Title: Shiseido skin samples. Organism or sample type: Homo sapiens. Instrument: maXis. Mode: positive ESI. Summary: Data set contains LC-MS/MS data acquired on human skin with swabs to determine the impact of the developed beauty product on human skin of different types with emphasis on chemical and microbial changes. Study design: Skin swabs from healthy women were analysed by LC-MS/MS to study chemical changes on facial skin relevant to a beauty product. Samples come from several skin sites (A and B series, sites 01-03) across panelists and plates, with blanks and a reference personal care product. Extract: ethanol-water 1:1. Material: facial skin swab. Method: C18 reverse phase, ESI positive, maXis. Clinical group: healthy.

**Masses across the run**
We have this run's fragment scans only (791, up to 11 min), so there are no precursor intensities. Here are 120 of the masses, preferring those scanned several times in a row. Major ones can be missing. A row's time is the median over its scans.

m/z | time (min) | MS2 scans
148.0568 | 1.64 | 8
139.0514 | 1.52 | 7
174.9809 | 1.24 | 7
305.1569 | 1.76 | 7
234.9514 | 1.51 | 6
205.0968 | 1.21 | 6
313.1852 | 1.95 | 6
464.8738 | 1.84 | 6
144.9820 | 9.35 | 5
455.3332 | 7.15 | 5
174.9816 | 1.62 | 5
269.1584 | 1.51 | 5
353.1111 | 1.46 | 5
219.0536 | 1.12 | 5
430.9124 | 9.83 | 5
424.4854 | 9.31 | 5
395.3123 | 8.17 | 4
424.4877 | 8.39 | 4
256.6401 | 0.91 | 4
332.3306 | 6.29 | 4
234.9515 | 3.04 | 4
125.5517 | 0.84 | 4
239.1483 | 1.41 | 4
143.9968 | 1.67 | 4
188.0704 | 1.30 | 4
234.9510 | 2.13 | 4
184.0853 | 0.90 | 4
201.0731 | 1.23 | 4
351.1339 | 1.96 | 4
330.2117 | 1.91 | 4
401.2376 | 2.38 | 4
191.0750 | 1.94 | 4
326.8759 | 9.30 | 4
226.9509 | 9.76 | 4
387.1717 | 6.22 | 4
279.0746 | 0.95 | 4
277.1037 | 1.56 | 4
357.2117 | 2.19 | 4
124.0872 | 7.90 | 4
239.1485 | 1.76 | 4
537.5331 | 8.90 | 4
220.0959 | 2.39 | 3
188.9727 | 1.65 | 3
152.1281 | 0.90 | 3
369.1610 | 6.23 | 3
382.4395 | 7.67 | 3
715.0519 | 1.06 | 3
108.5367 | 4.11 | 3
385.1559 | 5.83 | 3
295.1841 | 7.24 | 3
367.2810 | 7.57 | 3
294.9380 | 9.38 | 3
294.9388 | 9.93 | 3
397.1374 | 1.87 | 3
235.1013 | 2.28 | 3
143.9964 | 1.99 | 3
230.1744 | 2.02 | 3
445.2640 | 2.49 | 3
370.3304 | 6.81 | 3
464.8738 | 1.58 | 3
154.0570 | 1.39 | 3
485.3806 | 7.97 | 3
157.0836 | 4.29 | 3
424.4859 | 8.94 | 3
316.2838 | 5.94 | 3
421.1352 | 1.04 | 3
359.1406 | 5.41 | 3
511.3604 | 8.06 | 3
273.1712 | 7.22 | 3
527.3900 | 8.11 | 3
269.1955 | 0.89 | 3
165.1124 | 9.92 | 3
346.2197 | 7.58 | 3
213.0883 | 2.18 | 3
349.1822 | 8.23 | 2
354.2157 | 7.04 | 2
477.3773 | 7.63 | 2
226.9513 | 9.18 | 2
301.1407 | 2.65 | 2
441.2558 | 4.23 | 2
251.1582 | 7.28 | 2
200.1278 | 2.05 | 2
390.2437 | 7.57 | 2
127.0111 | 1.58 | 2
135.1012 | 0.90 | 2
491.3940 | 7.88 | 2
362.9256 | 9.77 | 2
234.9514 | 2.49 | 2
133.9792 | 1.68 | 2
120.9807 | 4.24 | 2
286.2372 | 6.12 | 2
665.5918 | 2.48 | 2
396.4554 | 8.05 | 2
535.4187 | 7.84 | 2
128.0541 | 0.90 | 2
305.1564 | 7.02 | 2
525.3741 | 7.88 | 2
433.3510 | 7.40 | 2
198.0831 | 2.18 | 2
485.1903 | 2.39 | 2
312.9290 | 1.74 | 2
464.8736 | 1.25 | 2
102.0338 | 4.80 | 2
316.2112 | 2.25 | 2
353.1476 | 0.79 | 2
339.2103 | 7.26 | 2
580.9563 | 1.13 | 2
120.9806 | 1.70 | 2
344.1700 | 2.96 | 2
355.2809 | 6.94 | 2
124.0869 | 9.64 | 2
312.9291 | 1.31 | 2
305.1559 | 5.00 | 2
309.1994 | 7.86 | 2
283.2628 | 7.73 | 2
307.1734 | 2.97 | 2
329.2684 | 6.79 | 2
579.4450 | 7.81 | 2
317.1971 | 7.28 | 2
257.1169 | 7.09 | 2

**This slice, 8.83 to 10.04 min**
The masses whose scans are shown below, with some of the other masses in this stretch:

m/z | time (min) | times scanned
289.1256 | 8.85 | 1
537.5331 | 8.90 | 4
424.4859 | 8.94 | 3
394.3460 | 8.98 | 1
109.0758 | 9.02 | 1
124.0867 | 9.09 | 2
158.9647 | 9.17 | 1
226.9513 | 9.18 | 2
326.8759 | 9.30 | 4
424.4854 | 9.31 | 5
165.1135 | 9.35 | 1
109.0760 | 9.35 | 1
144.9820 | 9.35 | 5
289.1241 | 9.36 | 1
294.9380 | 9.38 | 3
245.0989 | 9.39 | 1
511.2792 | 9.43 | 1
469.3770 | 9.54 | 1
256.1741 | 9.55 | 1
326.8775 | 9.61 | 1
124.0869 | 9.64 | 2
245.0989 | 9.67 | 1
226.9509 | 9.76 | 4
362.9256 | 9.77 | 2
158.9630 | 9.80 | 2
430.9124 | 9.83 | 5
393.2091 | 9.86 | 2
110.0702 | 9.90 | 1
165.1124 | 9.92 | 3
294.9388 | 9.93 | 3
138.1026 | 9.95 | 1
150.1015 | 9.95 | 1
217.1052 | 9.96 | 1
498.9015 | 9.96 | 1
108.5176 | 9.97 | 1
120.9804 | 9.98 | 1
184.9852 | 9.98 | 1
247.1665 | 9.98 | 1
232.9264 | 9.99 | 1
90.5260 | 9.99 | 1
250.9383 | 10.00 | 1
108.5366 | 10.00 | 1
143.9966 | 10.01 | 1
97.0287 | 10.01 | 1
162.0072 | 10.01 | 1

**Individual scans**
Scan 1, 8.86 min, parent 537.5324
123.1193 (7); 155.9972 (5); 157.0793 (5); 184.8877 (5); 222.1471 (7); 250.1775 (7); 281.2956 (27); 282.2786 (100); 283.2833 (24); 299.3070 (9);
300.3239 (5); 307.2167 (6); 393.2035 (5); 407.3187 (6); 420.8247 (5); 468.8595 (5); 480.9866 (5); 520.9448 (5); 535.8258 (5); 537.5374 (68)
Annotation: [M+H]+ of C34H68N2O2; a weak lead is N-[2-(hexadecanoylamino)ethyl]hexadecanamide, CCCCCCCCCCCCCCCC(=O)NCCNC(=O)CCCCCCCCCCCCCCC or something close to it. (p = 0.59). Likely class: Fatty Acyls. A better scan would help confirm this.
Peaks: 537.5374 C34H69N2O2+ precursor | 300.3239 C19H42NO+ | 299.3070 C18H39N2O+ | 282.2786 C18H36NO+ | 281.2956 C18H37N2+

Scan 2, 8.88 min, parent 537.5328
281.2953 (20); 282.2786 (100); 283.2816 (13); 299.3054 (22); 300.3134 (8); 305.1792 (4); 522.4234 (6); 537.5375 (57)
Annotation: [M+H]+ of C34H68N2O2; a weak lead is N-[2-(hexadecanoylamino)ethyl]hexadecanamide, CCCCCCCCCCCCCCCC(=O)NCCNC(=O)CCCCCCCCCCCCCCC or something close to it. (p = 0.66).
Peaks: 537.5375 C34H69N2O2+ precursor | 299.3054 C18H39N2O+ | 282.2786 C18H36NO+ | 281.2953 C18H37N2+

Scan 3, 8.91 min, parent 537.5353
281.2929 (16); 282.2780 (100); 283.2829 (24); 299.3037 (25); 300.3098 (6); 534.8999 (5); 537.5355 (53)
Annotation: [M+H]+ of C34H68N2O2; a weak lead is N-[2-(hexadecanoylamino)ethyl]hexadecanamide, CCCCCCCCCCCCCCCC(=O)NCCNC(=O)CCCCCCCCCCCCCCC or something close to it. (p = 0.53). Likely class: Fatty Acyls. A better scan would help confirm this.
Peaks: 537.5355 C34H69N2O2+ precursor | 299.3037 C18H39N2O+ | 282.2780 C18H36NO+ | 281.2929 C18H37N2+

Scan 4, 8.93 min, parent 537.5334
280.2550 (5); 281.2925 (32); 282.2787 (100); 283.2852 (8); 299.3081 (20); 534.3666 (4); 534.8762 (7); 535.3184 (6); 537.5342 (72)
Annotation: [M+H]+ of C34H68N2O2; a weak lead is N-[2-(hexadecanoylamino)ethyl]hexadecanamide, CCCCCCCCCCCCCCCC(=O)NCCNC(=O)CCCCCCCCCCCCCCC or something close to it. (p = 0.65). Likely class: Fatty Acyls.
Peaks: 537.5342 C34H69N2O2+ precursor | 299.3081 C18H39N2O+ | 282.2787 C18H36NO+ | 281.2925 C18H37N2+

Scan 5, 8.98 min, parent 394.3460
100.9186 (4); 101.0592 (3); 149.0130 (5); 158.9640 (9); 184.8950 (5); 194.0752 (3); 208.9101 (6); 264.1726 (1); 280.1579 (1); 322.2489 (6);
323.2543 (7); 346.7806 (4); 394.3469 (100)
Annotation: Best ion formula, uncertain: C28H44N+. A better scan would help confirm this.

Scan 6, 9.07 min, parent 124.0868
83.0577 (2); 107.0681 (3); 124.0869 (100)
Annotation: The ion is C6H10N3+. A better scan would help confirm this.

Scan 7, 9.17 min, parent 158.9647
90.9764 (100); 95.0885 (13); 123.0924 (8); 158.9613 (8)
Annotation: Likely salt cluster ion. A better scan would help confirm this. (p = 0.95)

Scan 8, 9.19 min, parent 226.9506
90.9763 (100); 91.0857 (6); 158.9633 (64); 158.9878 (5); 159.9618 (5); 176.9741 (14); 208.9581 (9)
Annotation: Likely salt cluster ion. A better scan would help confirm this. (p = 0.95)

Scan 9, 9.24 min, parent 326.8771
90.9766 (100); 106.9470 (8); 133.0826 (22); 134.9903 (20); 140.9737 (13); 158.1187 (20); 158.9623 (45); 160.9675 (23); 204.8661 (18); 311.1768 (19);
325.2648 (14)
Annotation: Likely inorganic or metal-containing ion. A better scan would help confirm this. (p = 0.75)

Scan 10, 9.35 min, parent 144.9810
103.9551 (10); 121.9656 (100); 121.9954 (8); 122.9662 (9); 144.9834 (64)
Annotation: Best ion formula, uncertain: C2H7ClO3P+. A better scan would help confirm this. Much of the strong signal is not assigned to this ion.

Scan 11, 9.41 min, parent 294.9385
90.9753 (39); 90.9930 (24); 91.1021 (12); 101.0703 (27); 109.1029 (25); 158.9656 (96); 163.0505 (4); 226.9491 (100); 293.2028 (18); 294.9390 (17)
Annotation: Likely salt cluster ion. (p = 0.97)

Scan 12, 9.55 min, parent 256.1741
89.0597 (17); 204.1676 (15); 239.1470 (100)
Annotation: Likely pentaethylene glycol, OCCOCCOCCOCCOCCO (C10H22O6, [M+NH4]+). A better scan would help confirm this. (p = 0.78).
Peaks: 239.1470 C10H23O6+ | 89.0597 C4H9O2+
Ranked candidates for C10H22O6 [M+NH4]+: pentaethylene glycol, OCCOCCOCCOCCOCCO, p=78% | something else, p=22%

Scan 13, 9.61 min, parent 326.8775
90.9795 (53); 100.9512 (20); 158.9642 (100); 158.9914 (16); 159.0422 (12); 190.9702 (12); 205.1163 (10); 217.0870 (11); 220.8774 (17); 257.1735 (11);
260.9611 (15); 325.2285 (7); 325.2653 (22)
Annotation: Reads as salt cluster ion (C2H6O6Cl2Na4K+). A better scan would help confirm this. (p = 0.94)

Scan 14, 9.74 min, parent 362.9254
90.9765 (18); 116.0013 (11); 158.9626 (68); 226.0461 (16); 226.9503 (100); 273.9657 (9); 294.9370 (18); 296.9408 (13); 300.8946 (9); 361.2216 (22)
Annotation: Likely salt cluster ion. A better scan would help confirm this. (p = 0.75)

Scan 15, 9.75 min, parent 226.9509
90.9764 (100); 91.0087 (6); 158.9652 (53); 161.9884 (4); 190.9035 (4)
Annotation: Likely salt cluster ion. (p = 0.80)

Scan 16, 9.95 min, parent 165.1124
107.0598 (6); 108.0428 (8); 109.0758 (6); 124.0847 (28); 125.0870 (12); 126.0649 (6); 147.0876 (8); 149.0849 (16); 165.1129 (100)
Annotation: Best ion formula, uncertain: C8H13N4+. A better scan would help confirm this.

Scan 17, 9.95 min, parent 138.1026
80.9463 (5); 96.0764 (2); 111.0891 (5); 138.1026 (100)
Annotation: Ion C7H12N3+, likely [M+H]+ of C7H11N3; structure open.

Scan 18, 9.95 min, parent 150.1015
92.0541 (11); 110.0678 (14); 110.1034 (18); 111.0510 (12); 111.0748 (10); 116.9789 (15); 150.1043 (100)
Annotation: Best ion formula, uncertain: C8H12N3+. A better scan would help confirm this.

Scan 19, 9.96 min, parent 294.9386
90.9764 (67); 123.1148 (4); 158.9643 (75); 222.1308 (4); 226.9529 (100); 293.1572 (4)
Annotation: Likely salt cluster ion. (p = 0.97)

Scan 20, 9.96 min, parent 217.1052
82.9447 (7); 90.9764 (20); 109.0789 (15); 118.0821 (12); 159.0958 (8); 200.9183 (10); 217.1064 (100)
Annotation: Likely inorganic or metal-containing ion. A better scan would help confirm this. (p = 0.69)

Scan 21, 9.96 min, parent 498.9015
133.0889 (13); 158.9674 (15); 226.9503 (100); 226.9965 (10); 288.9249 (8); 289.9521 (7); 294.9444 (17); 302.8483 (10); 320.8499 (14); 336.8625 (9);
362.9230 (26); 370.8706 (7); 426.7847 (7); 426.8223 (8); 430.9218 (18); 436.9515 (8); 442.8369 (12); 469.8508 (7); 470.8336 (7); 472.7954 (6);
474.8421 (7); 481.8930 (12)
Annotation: Likely salt cluster ion. A better scan would help confirm this. (p = 0.73)

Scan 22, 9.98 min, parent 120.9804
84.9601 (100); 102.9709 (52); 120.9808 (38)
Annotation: Precursor loses H2O to 102.9709, 2 H2O to 84.9601. No confident formula. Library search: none.

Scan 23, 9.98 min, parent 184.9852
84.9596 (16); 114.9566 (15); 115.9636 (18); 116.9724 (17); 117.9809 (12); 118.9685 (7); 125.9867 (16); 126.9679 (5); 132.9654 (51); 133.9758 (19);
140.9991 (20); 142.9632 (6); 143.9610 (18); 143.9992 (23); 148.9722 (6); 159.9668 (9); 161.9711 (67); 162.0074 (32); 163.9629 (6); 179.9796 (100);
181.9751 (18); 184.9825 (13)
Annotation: Likely inorganic or metal-containing ion. (p = 0.80)

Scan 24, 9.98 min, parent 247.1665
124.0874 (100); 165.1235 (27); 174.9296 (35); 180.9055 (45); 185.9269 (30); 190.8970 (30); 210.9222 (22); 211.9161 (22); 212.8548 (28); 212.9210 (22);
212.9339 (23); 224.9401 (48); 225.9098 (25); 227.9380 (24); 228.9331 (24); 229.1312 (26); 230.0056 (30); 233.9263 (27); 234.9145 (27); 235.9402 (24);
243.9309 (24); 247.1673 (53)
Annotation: Best ion formula, uncertain: C16H23O2+. A better scan would help confirm this. Much of the strong signal is not assigned to this ion.

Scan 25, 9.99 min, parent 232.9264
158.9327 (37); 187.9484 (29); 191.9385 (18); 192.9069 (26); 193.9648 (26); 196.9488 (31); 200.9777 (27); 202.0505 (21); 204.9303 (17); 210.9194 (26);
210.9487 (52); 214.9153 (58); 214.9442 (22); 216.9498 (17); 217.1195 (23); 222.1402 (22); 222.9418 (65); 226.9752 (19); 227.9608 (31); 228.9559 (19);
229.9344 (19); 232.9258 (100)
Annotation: Best ion formula, uncertain: C4H3NaO6PS+. Another ion of the same compound would help confirm this. Much of the strong signal is not assigned to this ion.

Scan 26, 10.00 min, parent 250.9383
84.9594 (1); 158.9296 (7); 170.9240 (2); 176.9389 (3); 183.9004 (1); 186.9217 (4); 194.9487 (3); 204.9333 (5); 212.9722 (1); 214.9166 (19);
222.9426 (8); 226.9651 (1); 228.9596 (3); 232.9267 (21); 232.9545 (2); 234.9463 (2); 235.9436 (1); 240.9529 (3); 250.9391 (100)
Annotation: Likely inorganic or metal-containing ion. (p = 0.80)

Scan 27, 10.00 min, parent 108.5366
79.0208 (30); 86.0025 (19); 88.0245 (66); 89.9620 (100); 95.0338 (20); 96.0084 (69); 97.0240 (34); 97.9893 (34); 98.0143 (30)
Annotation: Likely inorganic or metal-containing ion. A better scan would help confirm this. (p = 0.74)

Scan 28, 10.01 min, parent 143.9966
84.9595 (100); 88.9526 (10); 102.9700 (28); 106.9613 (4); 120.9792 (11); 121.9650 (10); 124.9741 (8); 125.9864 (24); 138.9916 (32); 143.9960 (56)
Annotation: Likely inorganic or metal-containing ion. (p = 0.80)

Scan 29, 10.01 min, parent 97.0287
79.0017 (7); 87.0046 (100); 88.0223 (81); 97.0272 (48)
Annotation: Best ion formula, uncertain: C5H5O2+. A better scan would help confirm this.

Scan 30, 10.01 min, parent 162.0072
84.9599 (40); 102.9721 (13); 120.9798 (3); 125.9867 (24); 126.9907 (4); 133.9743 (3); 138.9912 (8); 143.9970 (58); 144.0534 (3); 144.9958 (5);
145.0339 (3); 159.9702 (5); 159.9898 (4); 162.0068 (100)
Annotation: Likely inorganic or metal-containing ion. (p = 0.80)

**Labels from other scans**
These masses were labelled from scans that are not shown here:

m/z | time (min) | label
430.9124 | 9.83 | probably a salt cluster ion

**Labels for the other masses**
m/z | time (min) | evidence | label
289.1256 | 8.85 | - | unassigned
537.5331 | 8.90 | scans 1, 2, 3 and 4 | tentatively N-[2-(hexadecanoylamino)ethyl]hexadecanamide or an isomer, C34H68N2O2 [M+H]+, usually a lab contaminant
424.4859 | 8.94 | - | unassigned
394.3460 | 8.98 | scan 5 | tentatively C28H44N+
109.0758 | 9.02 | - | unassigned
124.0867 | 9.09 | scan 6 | probably C6H10N3+
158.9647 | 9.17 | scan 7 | probably a salt cluster ion
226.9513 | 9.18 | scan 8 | probably a salt cluster ion
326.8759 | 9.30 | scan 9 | probably an inorganic or metal-containing ion
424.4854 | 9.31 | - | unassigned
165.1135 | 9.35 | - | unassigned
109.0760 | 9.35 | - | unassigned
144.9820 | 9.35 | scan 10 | tentatively C2H7ClO3P+ (the spectrum may be mixed)
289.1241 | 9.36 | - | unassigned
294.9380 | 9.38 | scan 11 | probably a salt cluster ion
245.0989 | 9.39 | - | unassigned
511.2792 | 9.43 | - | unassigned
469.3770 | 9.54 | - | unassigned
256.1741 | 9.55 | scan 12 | likely pentaethylene glycol, C10H22O6 [M+NH4]+, usually a lab contaminant
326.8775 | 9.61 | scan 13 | probably a salt cluster ion
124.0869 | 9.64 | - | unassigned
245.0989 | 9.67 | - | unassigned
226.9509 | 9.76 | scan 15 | probably a salt cluster ion
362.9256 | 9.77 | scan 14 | probably a salt cluster ion
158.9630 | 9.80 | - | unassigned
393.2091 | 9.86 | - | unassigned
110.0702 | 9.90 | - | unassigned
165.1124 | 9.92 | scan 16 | tentatively C8H13N4+
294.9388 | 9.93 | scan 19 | probably a salt cluster ion
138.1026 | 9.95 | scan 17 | probably C7H11N3 [M+H]+
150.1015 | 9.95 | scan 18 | tentatively C8H12N3+
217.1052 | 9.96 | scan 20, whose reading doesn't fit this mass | unassigned
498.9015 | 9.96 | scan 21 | probably a salt cluster ion
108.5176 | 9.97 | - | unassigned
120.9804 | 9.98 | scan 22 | unassigned
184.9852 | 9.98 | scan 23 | probably an inorganic or metal-containing ion
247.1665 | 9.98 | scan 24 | tentatively C16H23O2+ (the spectrum may be mixed)
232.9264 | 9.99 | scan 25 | tentatively C4H3NaO6PS+ (the spectrum may be mixed)
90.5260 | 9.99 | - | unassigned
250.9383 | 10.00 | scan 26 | probably an inorganic or metal-containing ion
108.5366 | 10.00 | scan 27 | probably an inorganic or metal-containing ion
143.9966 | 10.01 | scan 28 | probably an inorganic or metal-containing ion
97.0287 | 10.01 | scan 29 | tentatively C5H5O2+
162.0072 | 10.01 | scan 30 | probably an inorganic or metal-containing ion